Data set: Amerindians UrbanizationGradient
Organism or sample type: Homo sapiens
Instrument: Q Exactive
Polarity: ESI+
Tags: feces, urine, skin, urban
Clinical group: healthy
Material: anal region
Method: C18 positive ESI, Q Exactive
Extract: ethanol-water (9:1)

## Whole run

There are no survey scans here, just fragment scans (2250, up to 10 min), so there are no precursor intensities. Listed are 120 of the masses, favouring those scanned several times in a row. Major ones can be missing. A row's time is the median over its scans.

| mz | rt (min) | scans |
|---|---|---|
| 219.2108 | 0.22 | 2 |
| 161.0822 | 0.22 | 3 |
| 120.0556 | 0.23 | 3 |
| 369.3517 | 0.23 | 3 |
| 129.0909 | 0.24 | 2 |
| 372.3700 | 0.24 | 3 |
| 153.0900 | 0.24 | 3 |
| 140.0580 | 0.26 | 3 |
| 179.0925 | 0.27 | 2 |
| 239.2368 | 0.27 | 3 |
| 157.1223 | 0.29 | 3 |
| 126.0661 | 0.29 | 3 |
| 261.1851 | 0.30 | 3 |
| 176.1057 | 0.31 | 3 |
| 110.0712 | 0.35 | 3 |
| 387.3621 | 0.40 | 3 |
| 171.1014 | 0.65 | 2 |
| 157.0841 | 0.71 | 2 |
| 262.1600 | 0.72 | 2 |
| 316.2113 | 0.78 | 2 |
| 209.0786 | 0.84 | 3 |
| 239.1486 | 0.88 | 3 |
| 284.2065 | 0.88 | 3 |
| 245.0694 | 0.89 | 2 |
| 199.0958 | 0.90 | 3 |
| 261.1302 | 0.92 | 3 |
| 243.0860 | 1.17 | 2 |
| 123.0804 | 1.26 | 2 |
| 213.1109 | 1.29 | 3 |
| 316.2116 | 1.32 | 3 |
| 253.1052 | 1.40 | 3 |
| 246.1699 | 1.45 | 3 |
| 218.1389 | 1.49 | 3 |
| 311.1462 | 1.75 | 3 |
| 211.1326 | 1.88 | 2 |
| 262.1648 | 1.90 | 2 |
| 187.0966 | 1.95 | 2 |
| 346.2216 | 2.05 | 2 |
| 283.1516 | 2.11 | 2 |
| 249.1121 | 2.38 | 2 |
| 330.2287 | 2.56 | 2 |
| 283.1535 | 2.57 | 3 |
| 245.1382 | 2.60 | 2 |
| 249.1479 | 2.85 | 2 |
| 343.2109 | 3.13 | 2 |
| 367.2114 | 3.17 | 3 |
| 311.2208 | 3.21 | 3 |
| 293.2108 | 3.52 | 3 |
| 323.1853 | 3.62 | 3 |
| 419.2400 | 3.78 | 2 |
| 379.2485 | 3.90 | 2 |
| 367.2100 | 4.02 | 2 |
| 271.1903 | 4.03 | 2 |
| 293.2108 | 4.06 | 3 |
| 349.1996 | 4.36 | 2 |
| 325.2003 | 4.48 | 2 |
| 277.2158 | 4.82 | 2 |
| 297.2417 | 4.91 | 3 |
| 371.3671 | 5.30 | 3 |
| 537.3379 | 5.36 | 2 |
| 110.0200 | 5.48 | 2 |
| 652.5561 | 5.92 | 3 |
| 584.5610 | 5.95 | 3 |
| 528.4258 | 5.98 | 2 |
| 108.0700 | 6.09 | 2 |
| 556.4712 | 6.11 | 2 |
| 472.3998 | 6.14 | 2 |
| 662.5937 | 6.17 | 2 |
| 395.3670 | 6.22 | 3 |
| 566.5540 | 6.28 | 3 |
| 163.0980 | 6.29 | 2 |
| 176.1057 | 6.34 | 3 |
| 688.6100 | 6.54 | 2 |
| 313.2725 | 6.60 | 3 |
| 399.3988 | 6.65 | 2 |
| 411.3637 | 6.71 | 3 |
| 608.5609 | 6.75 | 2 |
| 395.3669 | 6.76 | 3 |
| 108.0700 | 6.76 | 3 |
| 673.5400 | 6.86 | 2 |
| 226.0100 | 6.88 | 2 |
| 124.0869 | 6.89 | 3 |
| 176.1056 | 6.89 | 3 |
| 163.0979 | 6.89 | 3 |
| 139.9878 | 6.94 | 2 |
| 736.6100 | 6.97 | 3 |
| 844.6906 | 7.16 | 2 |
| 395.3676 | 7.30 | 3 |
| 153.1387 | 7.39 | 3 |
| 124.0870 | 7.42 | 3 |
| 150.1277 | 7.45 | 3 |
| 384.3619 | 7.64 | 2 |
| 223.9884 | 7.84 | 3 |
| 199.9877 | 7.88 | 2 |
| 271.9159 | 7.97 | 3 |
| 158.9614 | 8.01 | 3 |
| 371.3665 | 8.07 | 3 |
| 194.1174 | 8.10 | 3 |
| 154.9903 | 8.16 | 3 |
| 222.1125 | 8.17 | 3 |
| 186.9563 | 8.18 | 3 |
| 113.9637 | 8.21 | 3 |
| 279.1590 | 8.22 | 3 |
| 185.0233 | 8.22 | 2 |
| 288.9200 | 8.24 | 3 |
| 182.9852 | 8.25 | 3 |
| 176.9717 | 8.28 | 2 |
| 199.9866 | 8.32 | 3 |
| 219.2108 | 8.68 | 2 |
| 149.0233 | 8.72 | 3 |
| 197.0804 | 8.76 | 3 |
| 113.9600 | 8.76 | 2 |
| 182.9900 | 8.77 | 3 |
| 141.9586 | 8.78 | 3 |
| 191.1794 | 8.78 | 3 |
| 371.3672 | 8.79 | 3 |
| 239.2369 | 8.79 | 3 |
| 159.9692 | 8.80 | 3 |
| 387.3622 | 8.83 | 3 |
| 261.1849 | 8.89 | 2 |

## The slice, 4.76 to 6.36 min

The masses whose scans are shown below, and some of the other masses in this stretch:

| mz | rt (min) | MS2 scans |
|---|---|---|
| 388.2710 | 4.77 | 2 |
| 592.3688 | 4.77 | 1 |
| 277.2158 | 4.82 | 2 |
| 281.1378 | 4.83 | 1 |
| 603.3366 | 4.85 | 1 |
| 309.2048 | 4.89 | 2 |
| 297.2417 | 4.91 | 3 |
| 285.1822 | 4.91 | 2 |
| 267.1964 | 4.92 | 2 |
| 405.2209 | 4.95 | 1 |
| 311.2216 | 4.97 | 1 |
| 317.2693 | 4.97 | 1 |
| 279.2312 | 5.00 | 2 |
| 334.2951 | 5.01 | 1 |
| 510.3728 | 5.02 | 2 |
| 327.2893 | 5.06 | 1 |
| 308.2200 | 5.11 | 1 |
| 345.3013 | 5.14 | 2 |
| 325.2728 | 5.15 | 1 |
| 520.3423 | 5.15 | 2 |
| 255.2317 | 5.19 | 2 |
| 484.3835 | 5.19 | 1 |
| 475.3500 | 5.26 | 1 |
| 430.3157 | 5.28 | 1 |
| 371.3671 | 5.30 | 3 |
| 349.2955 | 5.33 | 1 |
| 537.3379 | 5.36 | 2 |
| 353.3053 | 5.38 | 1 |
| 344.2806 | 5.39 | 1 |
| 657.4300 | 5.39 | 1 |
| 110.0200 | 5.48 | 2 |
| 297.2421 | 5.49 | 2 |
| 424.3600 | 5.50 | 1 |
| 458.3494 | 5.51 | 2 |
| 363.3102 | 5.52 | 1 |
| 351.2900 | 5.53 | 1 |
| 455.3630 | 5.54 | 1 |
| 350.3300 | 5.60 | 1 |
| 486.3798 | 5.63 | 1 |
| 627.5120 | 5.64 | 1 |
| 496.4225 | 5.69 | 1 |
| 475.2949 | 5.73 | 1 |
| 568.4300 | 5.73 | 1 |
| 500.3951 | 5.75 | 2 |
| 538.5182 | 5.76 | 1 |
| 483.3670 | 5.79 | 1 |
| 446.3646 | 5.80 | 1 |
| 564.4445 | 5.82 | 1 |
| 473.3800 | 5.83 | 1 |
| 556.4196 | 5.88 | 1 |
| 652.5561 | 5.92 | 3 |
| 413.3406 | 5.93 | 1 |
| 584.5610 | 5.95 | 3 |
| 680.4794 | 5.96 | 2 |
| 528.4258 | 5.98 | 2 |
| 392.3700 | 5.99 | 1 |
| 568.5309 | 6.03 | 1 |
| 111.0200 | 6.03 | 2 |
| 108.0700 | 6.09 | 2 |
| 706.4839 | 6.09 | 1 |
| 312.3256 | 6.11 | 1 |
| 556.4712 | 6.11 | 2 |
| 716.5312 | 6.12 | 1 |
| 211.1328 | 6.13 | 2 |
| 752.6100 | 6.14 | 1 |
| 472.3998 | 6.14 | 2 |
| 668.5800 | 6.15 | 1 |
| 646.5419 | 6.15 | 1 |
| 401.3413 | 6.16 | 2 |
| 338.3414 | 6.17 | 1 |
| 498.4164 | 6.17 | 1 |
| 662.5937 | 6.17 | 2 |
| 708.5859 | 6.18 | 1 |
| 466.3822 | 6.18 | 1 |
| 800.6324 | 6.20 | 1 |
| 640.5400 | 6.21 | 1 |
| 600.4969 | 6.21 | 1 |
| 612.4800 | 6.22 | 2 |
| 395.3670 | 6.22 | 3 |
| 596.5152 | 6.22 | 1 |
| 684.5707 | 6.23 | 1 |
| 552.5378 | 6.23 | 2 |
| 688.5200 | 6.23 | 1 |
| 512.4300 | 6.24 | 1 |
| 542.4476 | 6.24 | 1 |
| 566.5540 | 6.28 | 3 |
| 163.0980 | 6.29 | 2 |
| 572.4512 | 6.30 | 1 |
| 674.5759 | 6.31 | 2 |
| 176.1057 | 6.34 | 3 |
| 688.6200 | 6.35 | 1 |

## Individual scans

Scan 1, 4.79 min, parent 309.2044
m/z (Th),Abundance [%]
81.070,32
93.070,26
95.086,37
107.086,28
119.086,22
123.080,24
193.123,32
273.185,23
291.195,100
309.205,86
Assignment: Tentatively the lipid FA 18:4;O2 (C18H28O4, [M+H]+).
Peaks: 81.070: C6H9+; 93.070: C7H9+; 95.086: C7H11+; 107.086: C8H11+; 119.086: C9H11+; 193.123: C12H17O2+; 273.185: C18H25O2+ (loss of 2 H2O); 291.195: C18H27O3+ (loss of H2O); 309.205: C18H29O4+ precursor

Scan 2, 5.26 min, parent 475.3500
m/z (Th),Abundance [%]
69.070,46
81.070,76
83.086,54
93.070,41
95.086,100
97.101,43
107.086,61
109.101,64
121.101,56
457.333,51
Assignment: Fragments with one fitting formula: 109.101 C8H13+, 107.086 C8H11+, 97.101 C7H13+, 95.086 C7H11+, 93.070 C7H9+, 83.086 C6H11+, 81.070 C6H9+, 69.070 C5H9+. No formula scored well. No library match.

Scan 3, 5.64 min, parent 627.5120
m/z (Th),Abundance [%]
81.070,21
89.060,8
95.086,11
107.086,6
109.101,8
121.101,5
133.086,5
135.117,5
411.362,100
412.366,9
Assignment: Fragments with one fitting formula: 135.117 C10H15+, 109.101 C8H13+, 107.086 C8H11+, 95.086 C7H11+, 89.060 C4H9O2+, 81.070 C6H9+. No formula scored well. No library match.

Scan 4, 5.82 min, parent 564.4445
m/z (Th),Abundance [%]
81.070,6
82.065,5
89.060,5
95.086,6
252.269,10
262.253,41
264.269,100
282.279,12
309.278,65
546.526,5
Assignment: The ion is C30H62NO8+. Class: Fatty Acyls.
Peaks: 81.070: C6H9+; 95.086: C7H11+; 252.269: C17H34N+; 262.253: C18H32N+; 264.269: C18H34N+; 282.279: C18H36NO+; 309.278: C20H37O2+

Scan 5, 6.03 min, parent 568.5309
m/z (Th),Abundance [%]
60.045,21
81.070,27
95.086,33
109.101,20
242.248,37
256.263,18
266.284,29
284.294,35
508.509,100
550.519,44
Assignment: Ion C35H70NO4+, likely [M+H]+ of C35H69NO4; structure open.
Peaks: 60.045: C2H6NO+; 81.070: C6H9+; 95.086: C7H11+; 109.101: C8H13+; 242.248: C15H32NO+; 256.263: C16H34NO+; 266.284: C18H36N+; 284.294: C18H38NO+; 508.509: C33H66NO2+ (loss of C2H4O2); 550.519: C35H68NO3+ (loss of H2O)

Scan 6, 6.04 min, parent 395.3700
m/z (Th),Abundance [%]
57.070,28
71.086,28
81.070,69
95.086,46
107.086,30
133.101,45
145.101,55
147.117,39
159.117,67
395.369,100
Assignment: Ion C29H47+, likely [M+H-2H2O]+ of C29H50O2; structure open. Class: Steroids and steroid derivatives.
Peaks: 57.070: C4H9+; 71.086: C5H11+; 81.070: C6H9+; 95.086: C7H11+; 107.086: C8H11+; 145.101: C11H13+; 147.117: C11H15+; 159.117: C12H15+; 395.369: C29H47+ precursor

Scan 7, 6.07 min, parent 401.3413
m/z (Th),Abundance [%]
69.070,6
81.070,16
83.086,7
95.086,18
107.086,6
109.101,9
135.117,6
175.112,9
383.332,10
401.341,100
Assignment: [M+H]+ of C27H44O2; probably 7-Oxocholesterol, CC(C)CCCC(C)C1CCC2C3C(=O)C=C4CC(O)CCC4(C)C3CCC12C or a near isomer. Class: Steroids and steroid derivatives.
Chance of each structure for C27H44O2 [M+H]+: 45% 7-Oxocholesterol, CC(C)CCCC(C)C1CCC2C3C(=O)C=C4CC(O)CCC4(C)C3CCC12C; 6% CC(C)CCCC(C)C1CCC2C3C(=O)C4OC45CCCCC5(C)C3CCC12C; 4% 7-Dehydrocholesterol 5,6-oxide, CC(C)CCCC(C)C1CCC2C3=CC4OC45CC(O)CCC5(C)C3CCC21C; 45% other
Peaks: 69.070: C5H9+; 81.070: C6H9+; 83.086: C6H11+; 95.086: C7H11+; 107.086: C8H11+; 109.101: C8H13+; 135.117: C10H15+; 175.112: C12H15O+; 383.332: C27H43O+ (loss of H2O); 401.341: C27H45O2+ precursor

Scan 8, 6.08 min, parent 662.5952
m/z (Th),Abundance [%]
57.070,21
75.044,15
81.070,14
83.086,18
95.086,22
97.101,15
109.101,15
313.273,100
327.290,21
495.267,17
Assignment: Fragments with one fitting formula: 109.101 C8H13+, 97.101 C7H13+, 95.086 C7H11+, 83.086 C6H11+, 81.070 C6H9+, 75.044 C3H7O2+, 57.070 C4H9+. Ranked ion formulas (unconfirmed): C38H80NO7+, score 0.24. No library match.

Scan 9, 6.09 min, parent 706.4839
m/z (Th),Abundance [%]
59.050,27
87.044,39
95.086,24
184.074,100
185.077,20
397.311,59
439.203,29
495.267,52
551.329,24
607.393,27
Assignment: Level 3: PC O-32:7 | C40H68NO7P | [M+H]+.
Peaks: 59.050: C3H7O+; 87.044: C4H7O2+; 95.086: C7H11+; 184.074: C5H15NO4P+; 607.393: C38H56O4P+

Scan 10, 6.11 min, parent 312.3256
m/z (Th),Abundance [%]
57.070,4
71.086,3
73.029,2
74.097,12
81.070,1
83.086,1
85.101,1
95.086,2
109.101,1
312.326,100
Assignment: Ion C20H42NO+, likely [M+H]+ of C20H41NO; structure open.
Peaks: 57.070: C4H9+; 71.086: C5H11+; 74.097: C4H12N+; 81.070: C6H9+; 83.086: C6H11+; 85.101: C6H13+; 95.086: C7H11+; 109.101: C8H13+; 312.326: C20H42NO+ precursor

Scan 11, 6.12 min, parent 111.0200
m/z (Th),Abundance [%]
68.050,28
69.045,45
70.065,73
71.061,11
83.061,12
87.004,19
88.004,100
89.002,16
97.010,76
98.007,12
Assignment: No formula scored well. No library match.

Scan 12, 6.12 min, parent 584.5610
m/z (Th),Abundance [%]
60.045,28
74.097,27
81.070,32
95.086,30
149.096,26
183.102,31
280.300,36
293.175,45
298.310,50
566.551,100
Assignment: Ion C36H74NO4+, likely [M+H]+ of C36H73NO4; structure open. Class: Sphingolipids.
Peaks: 60.045: C2H6NO+; 74.097: C4H12N+; 81.070: C6H9+; 95.086: C7H11+; 149.096: C10H13O+; 183.102: C10H15O3+; 280.300: C19H38N+; 298.310: C19H40NO+; 566.551: C36H72NO3+ (loss of H2O)

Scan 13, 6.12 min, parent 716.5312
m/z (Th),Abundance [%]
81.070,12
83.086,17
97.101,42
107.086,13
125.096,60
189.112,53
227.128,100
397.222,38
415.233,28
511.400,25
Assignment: Best ion formula, uncertain: C39H74NO10+.
Peaks: 81.070: C6H9+; 83.086: C6H11+; 97.101: C7H13+; 107.086: C8H11+; 189.112: C9H17O4+; 227.128: C12H19O4+; 415.233: C21H35O8+; 511.400: C30H55O6+

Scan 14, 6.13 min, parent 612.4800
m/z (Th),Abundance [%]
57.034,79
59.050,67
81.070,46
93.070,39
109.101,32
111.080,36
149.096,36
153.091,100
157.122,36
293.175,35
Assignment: Fragments with one fitting formula: 109.101 C8H13+, 93.070 C7H9+, 81.070 C6H9+, 59.050 C3H7O+, 57.034 C3H5O+. Ranked ion formulas (unconfirmed): C35H66NO7+, score 0.20. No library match.

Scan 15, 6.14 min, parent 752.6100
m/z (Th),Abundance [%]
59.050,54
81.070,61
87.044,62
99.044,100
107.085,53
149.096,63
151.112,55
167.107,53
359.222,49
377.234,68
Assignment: Fragments with one fitting formula: 107.085 C8H11+, 87.044 C4H7O2+, 81.070 C6H9+, 59.050 C3H7O+. No formula scored well. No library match.

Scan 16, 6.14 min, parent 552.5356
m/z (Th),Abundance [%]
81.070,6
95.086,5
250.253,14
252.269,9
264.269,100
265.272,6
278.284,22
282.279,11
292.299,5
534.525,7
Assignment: Fragments are those of a ceramide. Mass fits Cer 18:1;O2/17:0, C35H69NO3, as [M+H]+.
Peaks: 81.070: C6H9+; 95.086: C7H11+; 250.253: C17H32N+; 252.269: C17H34N+; 264.269: C18H34N+; 278.284: C19H36N+; 282.279: C18H36NO+; 292.299: C20H38N+; 534.525: C35H68NO2+ (loss of H2O)

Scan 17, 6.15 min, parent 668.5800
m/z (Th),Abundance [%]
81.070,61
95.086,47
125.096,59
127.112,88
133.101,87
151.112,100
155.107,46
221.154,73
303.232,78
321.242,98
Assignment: Ranked ion formulas (unconfirmed): C40H78NO6+, score 0.54. The first would be C40H74O6 as [M+NH4]+. Assuming C40H78NO6+: fragments: 321.242 C20H33O3+, 303.232 C20H31O2+, 221.154 C14H21O2+, 155.107 C9H15O2+, 151.112 C10H15O+, 127.112 C8H15O+, 95.086 C7H11+, 81.070 C6H9+. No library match.

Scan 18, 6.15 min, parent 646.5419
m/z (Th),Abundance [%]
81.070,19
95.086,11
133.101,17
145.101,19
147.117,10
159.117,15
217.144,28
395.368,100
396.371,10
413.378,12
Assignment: Ion C40H72NO5+, likely [M+NH4]+ of C40H68O5; structure open.
Peaks: 81.070: C6H9+; 95.086: C7H11+; 145.101: C11H13+; 147.117: C11H15+; 159.117: C12H15+; 217.144: C11H21O4+; 395.368: C29H47+; 413.378: C29H49O+

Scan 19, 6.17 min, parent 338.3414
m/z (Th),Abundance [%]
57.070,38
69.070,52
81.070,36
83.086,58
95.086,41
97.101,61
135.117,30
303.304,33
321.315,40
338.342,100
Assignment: Ion C22H44NO+, likely [M+H]+ of C22H43NO; structure open. Class: Fatty Acyls.
Peaks: 57.070: C4H9+; 69.070: C5H9+; 81.070: C6H9+; 83.086: C6H11+; 95.086: C7H11+; 97.101: C7H13+; 135.117: C10H15+; 303.304: C22H39+ (loss of H2O + NH3); 321.315: C22H41O+ (loss of NH3); 338.342: C22H44NO+ precursor

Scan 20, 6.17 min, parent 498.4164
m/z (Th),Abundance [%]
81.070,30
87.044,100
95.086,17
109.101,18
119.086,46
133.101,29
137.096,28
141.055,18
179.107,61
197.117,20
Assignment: Ranked ion formulas (unconfirmed): C29H56NO5+, score 0.73. Assuming C29H56NO5+: assigned product ions: 197.117 C11H17O3+, 179.107 C11H15O2+, 141.055 C7H9O3+, 137.096 C9H13O+, 119.086 C9H11+, 109.101 C8H13+, 95.086 C7H11+, 87.044 C4H7O2+, 81.070 C6H9+. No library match.

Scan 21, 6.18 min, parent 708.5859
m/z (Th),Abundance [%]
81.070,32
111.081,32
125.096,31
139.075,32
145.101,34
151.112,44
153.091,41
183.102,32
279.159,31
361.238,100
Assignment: Fragments with one fitting formula: 145.101 C11H13+, 81.070 C6H9+. No formula scored well. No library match.

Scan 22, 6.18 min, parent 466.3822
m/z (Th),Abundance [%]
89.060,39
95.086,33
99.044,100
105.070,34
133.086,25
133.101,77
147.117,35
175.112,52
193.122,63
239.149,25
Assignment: Fragments with one fitting formula: 147.117 C11H15+, 105.070 C8H9+, 95.086 C7H11+, 89.060 C4H9O2+. Often a marker: 89.060 (polyethylene glycol unit); isomers are possible. No formula scored well. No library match.

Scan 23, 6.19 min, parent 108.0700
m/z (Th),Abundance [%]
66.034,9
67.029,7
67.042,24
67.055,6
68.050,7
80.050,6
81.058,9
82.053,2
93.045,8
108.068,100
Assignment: Fragments with one fitting formula: 93.045 C5H5N2+, 80.050 C5H6N+, 68.050 C4H6N+, 67.055 C5H7+, 67.029 C3H3N2+, 66.034 C4H4N+. No formula scored well. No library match.

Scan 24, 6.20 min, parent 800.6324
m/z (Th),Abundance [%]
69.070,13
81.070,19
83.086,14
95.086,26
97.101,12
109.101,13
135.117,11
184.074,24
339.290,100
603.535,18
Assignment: Fragments with one fitting formula: 135.117 C10H15+, 109.101 C8H13+, 97.101 C7H13+, 95.086 C7H11+, 83.086 C6H11+, 81.070 C6H9+, 69.070 C5H9+. No formula scored well. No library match.

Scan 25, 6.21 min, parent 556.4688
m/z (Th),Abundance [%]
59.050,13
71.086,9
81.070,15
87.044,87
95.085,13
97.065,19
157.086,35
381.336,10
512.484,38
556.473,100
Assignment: Fragments with one fitting formula: 95.085 C7H11+, 87.044 C4H7O2+, 81.070 C6H9+, 71.086 C5H11+, 59.050 C3H7O+. Ranked ion formulas (unconfirmed): C36H62NO3+, score 0.26. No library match.

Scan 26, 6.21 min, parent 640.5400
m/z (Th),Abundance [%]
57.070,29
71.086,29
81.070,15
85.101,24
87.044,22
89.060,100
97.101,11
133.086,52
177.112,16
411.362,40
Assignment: [M+NH4]+ of C34H70O9; a weak lead is CCCCCCCCCCCCCCCCCCOCCOCCOCCOCCOCCOCCOCCOCCO or something close to it. Class: Organooxygen compounds.
Peaks: 57.070: C4H9+; 71.086: C5H11+; 81.070: C6H9+; 85.101: C6H13+; 87.044: C4H7O2+; 97.101: C7H13+

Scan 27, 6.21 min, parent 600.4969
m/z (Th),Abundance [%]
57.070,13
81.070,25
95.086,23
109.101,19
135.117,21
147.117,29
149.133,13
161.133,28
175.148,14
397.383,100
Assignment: Ranked ion formulas (unconfirmed): C38H66NO4+, score 0.57. The first would be C38H62O4 as [M+NH4]+. Assuming C38H66NO4+: peaks explained: 397.383 C29H49+, 175.148 C13H19+, 161.133 C12H17+, 149.133 C11H17+, 147.117 C11H15+, 135.117 C10H15+, 109.101 C8H13+, 95.086 C7H11+, 81.070 C6H9+, 57.070 C4H9+. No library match.

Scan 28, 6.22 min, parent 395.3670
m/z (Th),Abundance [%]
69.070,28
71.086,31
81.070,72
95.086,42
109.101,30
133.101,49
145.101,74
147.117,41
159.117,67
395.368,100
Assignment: Ion C29H47+, likely [M+H-2H2O]+ of C29H50O2; structure open. Class: Steroids and steroid derivatives.
Peaks: 69.070: C5H9+; 71.086: C5H11+; 81.070: C6H9+; 95.086: C7H11+; 109.101: C8H13+; 145.101: C11H13+; 147.117: C11H15+; 159.117: C12H15+; 395.368: C29H47+ precursor

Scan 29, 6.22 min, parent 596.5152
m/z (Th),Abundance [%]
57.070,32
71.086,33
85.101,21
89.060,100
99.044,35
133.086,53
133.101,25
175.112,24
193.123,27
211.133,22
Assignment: Fragments with one fitting formula: 89.060 C4H9O2+, 85.101 C6H13+, 71.086 C5H11+, 57.070 C4H9+. Often a marker: 89.060 (polyethylene glycol unit); isomers are possible. No formula scored well. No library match.

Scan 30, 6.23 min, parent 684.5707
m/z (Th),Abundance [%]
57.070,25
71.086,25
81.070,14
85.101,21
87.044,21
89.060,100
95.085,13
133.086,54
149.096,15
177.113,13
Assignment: Fragments with one fitting formula: 95.085 C7H11+, 89.060 C4H9O2+, 87.044 C4H7O2+, 85.101 C6H13+, 81.070 C6H9+, 71.086 C5H11+, 57.070 C4H9+. Often a marker: 89.060 (polyethylene glycol unit); isomers are possible. No formula scored well. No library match.

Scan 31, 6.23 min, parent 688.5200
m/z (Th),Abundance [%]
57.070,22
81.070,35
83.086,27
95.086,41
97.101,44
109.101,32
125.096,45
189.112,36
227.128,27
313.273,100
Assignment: Best ion formula, uncertain: C34H74NO12+. This spectrum alone may not be enough to confirm it.
Chance of each structure for C34H70O12 [M+NH4]+: 13% CCCCCCCCOCC(C)OCC(C)OCC(C)OCC(C)OCCOCCOCCOCCOCCOCCOCCO (in silico); 87% other
Peaks: 57.070: C4H9+; 81.070: C6H9+; 83.086: C6H11+; 95.086: C7H11+; 97.101: C7H13+; 109.101: C8H13+; 189.112: C9H17O4+; 227.128: C12H19O4+; 313.273: C19H37O3+

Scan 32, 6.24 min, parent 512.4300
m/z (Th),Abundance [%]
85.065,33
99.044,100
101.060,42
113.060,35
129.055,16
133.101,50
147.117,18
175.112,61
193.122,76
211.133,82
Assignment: Ion C30H58NO5+, likely [M+NH4]+ of C30H54O5; structure open.
Peaks: 85.065: C5H9O+; 99.044: C5H7O2+; 101.060: C5H9O2+; 113.060: C6H9O2+; 129.055: C6H9O3+; 147.117: C11H15+; 175.112: C12H15O+; 193.122: C12H17O2+; 211.133: C12H19O3+

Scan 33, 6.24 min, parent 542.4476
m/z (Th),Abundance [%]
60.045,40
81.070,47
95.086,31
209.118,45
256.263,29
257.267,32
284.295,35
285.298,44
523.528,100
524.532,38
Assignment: Fragments with one fitting formula: 95.086 C7H11+, 81.070 C6H9+, 60.045 C2H6NO+. No formula scored well. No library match.

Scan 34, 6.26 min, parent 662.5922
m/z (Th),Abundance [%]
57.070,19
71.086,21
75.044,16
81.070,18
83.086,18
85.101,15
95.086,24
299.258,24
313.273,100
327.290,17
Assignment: Ranked ion formulas (unconfirmed): C38H80NO7+, score 0.58. Assuming C38H80NO7+: assigned product ions: 327.290 C20H39O3+, 313.273 C19H37O3+, 299.258 C18H35O3+, 95.086 C7H11+, 85.101 C6H13+, 83.086 C6H11+, 81.070 C6H9+, 75.044 C3H7O2+, 71.086 C5H11+, 57.070 C4H9+. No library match.

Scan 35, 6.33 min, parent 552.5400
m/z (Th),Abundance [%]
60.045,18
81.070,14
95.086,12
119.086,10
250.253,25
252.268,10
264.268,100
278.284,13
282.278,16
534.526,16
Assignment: Ion C35H70NO3+, likely [M+H]+ of C35H69NO3; structure open. Class: Sphingolipids.
Peaks: 60.045: C2H6NO+; 81.070: C6H9+; 95.086: C7H11+; 119.086: C9H11+; 250.253: C17H32N+; 252.268: C17H34N+; 264.268: C18H34N+; 278.284: C19H36N+; 282.278: C18H36NO+; 534.526: C35H68NO2+ (loss of H2O)

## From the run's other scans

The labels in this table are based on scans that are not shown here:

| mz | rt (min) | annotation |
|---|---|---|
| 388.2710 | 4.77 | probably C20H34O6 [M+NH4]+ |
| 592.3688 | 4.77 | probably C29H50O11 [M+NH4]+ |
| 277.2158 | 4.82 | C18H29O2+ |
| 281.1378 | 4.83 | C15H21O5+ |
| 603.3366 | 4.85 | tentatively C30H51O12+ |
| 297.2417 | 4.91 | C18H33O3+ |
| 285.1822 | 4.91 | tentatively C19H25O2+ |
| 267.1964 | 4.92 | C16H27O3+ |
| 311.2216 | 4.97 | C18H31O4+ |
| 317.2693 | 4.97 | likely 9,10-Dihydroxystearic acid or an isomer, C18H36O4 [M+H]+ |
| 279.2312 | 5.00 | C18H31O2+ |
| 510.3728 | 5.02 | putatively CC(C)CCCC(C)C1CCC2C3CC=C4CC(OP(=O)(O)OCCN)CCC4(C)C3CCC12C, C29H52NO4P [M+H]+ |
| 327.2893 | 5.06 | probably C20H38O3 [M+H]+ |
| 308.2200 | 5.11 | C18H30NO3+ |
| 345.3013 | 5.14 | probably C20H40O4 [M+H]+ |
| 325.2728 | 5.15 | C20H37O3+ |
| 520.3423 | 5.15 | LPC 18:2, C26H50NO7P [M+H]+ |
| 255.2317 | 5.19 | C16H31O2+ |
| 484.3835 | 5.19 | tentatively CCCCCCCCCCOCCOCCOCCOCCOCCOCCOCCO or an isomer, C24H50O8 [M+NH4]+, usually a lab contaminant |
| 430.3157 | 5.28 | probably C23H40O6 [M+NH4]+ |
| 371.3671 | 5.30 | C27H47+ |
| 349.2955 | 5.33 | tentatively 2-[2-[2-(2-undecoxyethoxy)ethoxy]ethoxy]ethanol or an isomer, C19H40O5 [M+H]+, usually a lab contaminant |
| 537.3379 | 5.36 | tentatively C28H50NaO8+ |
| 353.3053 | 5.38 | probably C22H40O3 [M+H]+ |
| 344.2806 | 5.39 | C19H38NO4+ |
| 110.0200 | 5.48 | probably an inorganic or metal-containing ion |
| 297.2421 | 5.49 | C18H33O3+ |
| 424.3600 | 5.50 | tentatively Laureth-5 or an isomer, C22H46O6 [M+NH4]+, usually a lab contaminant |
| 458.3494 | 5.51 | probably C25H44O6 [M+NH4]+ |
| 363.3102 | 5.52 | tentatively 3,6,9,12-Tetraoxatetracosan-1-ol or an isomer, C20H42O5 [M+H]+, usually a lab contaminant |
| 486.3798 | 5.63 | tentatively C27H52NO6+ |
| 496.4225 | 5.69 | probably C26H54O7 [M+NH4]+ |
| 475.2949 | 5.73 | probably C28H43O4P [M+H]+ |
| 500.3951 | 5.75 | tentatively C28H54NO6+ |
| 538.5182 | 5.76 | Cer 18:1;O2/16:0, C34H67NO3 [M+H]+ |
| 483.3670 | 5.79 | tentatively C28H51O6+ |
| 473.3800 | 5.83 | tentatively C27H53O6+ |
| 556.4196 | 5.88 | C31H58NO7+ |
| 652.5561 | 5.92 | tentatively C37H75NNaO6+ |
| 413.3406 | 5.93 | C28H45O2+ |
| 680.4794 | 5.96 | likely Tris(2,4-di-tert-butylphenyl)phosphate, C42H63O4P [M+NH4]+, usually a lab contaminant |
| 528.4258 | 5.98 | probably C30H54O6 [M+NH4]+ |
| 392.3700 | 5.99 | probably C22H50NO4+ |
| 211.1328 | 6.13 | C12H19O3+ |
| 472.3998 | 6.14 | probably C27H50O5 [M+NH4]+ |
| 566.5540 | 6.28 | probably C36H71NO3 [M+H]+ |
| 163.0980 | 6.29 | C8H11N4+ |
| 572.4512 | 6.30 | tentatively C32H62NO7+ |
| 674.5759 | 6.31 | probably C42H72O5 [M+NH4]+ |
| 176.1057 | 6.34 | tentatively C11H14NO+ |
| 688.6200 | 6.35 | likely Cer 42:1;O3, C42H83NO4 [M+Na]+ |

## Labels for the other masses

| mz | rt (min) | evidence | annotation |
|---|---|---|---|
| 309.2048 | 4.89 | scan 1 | tentatively FA 18:4;O2, C18H28O4 [M+H]+ |
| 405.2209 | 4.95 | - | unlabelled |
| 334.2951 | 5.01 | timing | probably [M+NH4]+ of the molecule that gives 317.2693 (likely 9,10-Dihydroxystearic acid or an isomer) |
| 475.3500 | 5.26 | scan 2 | unlabelled |
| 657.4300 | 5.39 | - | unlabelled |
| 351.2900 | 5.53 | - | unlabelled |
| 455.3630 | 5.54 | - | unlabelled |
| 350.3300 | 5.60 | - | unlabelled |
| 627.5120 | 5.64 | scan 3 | unlabelled |
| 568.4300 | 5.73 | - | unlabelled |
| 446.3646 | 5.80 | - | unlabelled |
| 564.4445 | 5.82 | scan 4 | C30H62NO8+ |
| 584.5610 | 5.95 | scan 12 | probably C36H73NO4 [M+H]+ |
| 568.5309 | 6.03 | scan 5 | probably C35H69NO4 [M+H]+ |
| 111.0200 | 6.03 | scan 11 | unlabelled |
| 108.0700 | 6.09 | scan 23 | unlabelled |
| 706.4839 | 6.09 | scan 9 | PC O-32:7, C40H68NO7P [M+H]+ |
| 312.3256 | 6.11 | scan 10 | probably C20H41NO [M+H]+ |
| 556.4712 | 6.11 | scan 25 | unlabelled |
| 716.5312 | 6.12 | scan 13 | tentatively C39H74NO10+ |
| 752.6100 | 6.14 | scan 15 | unlabelled |
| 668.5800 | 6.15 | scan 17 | unlabelled |
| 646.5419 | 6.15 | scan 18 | probably C40H68O5 [M+NH4]+ |
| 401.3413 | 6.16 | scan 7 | likely 7-Oxocholesterol or an isomer, C27H44O2 [M+H]+ |
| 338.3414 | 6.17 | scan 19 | probably C22H43NO [M+H]+ |
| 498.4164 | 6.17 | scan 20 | unlabelled |
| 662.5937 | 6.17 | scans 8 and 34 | unlabelled |
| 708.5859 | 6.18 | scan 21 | unlabelled |
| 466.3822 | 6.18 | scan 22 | unlabelled |
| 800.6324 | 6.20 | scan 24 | unlabelled |
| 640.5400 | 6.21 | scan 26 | tentatively CCCCCCCCCCCCCCCCCCOCCOCCOCCOCCOCCOCCOCCOCCO or an isomer, C34H70O9 [M+NH4]+, usually a lab contaminant |
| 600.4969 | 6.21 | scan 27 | unlabelled |
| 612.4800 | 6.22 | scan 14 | unlabelled |
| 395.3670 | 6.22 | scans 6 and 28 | probably C29H50O2 [M+H-2H2O]+ |
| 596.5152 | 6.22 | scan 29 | unlabelled |
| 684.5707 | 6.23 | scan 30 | unlabelled |
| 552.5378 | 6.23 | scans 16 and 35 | Cer 18:1;O2/17:0, C35H69NO3 [M+H]+ |
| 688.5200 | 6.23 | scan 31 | tentatively C34H74NO12+ |
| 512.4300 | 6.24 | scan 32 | probably C30H54O5 [M+NH4]+ |
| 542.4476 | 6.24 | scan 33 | unlabelled |

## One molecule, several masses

- At 4.97 min, 2 masses probably come from one molecule, likely 9,10-Dihydroxystearic acid or an isomer (C18H36O4): 317.2693 [M+H]+ and 334.2951 [M+NH4]+.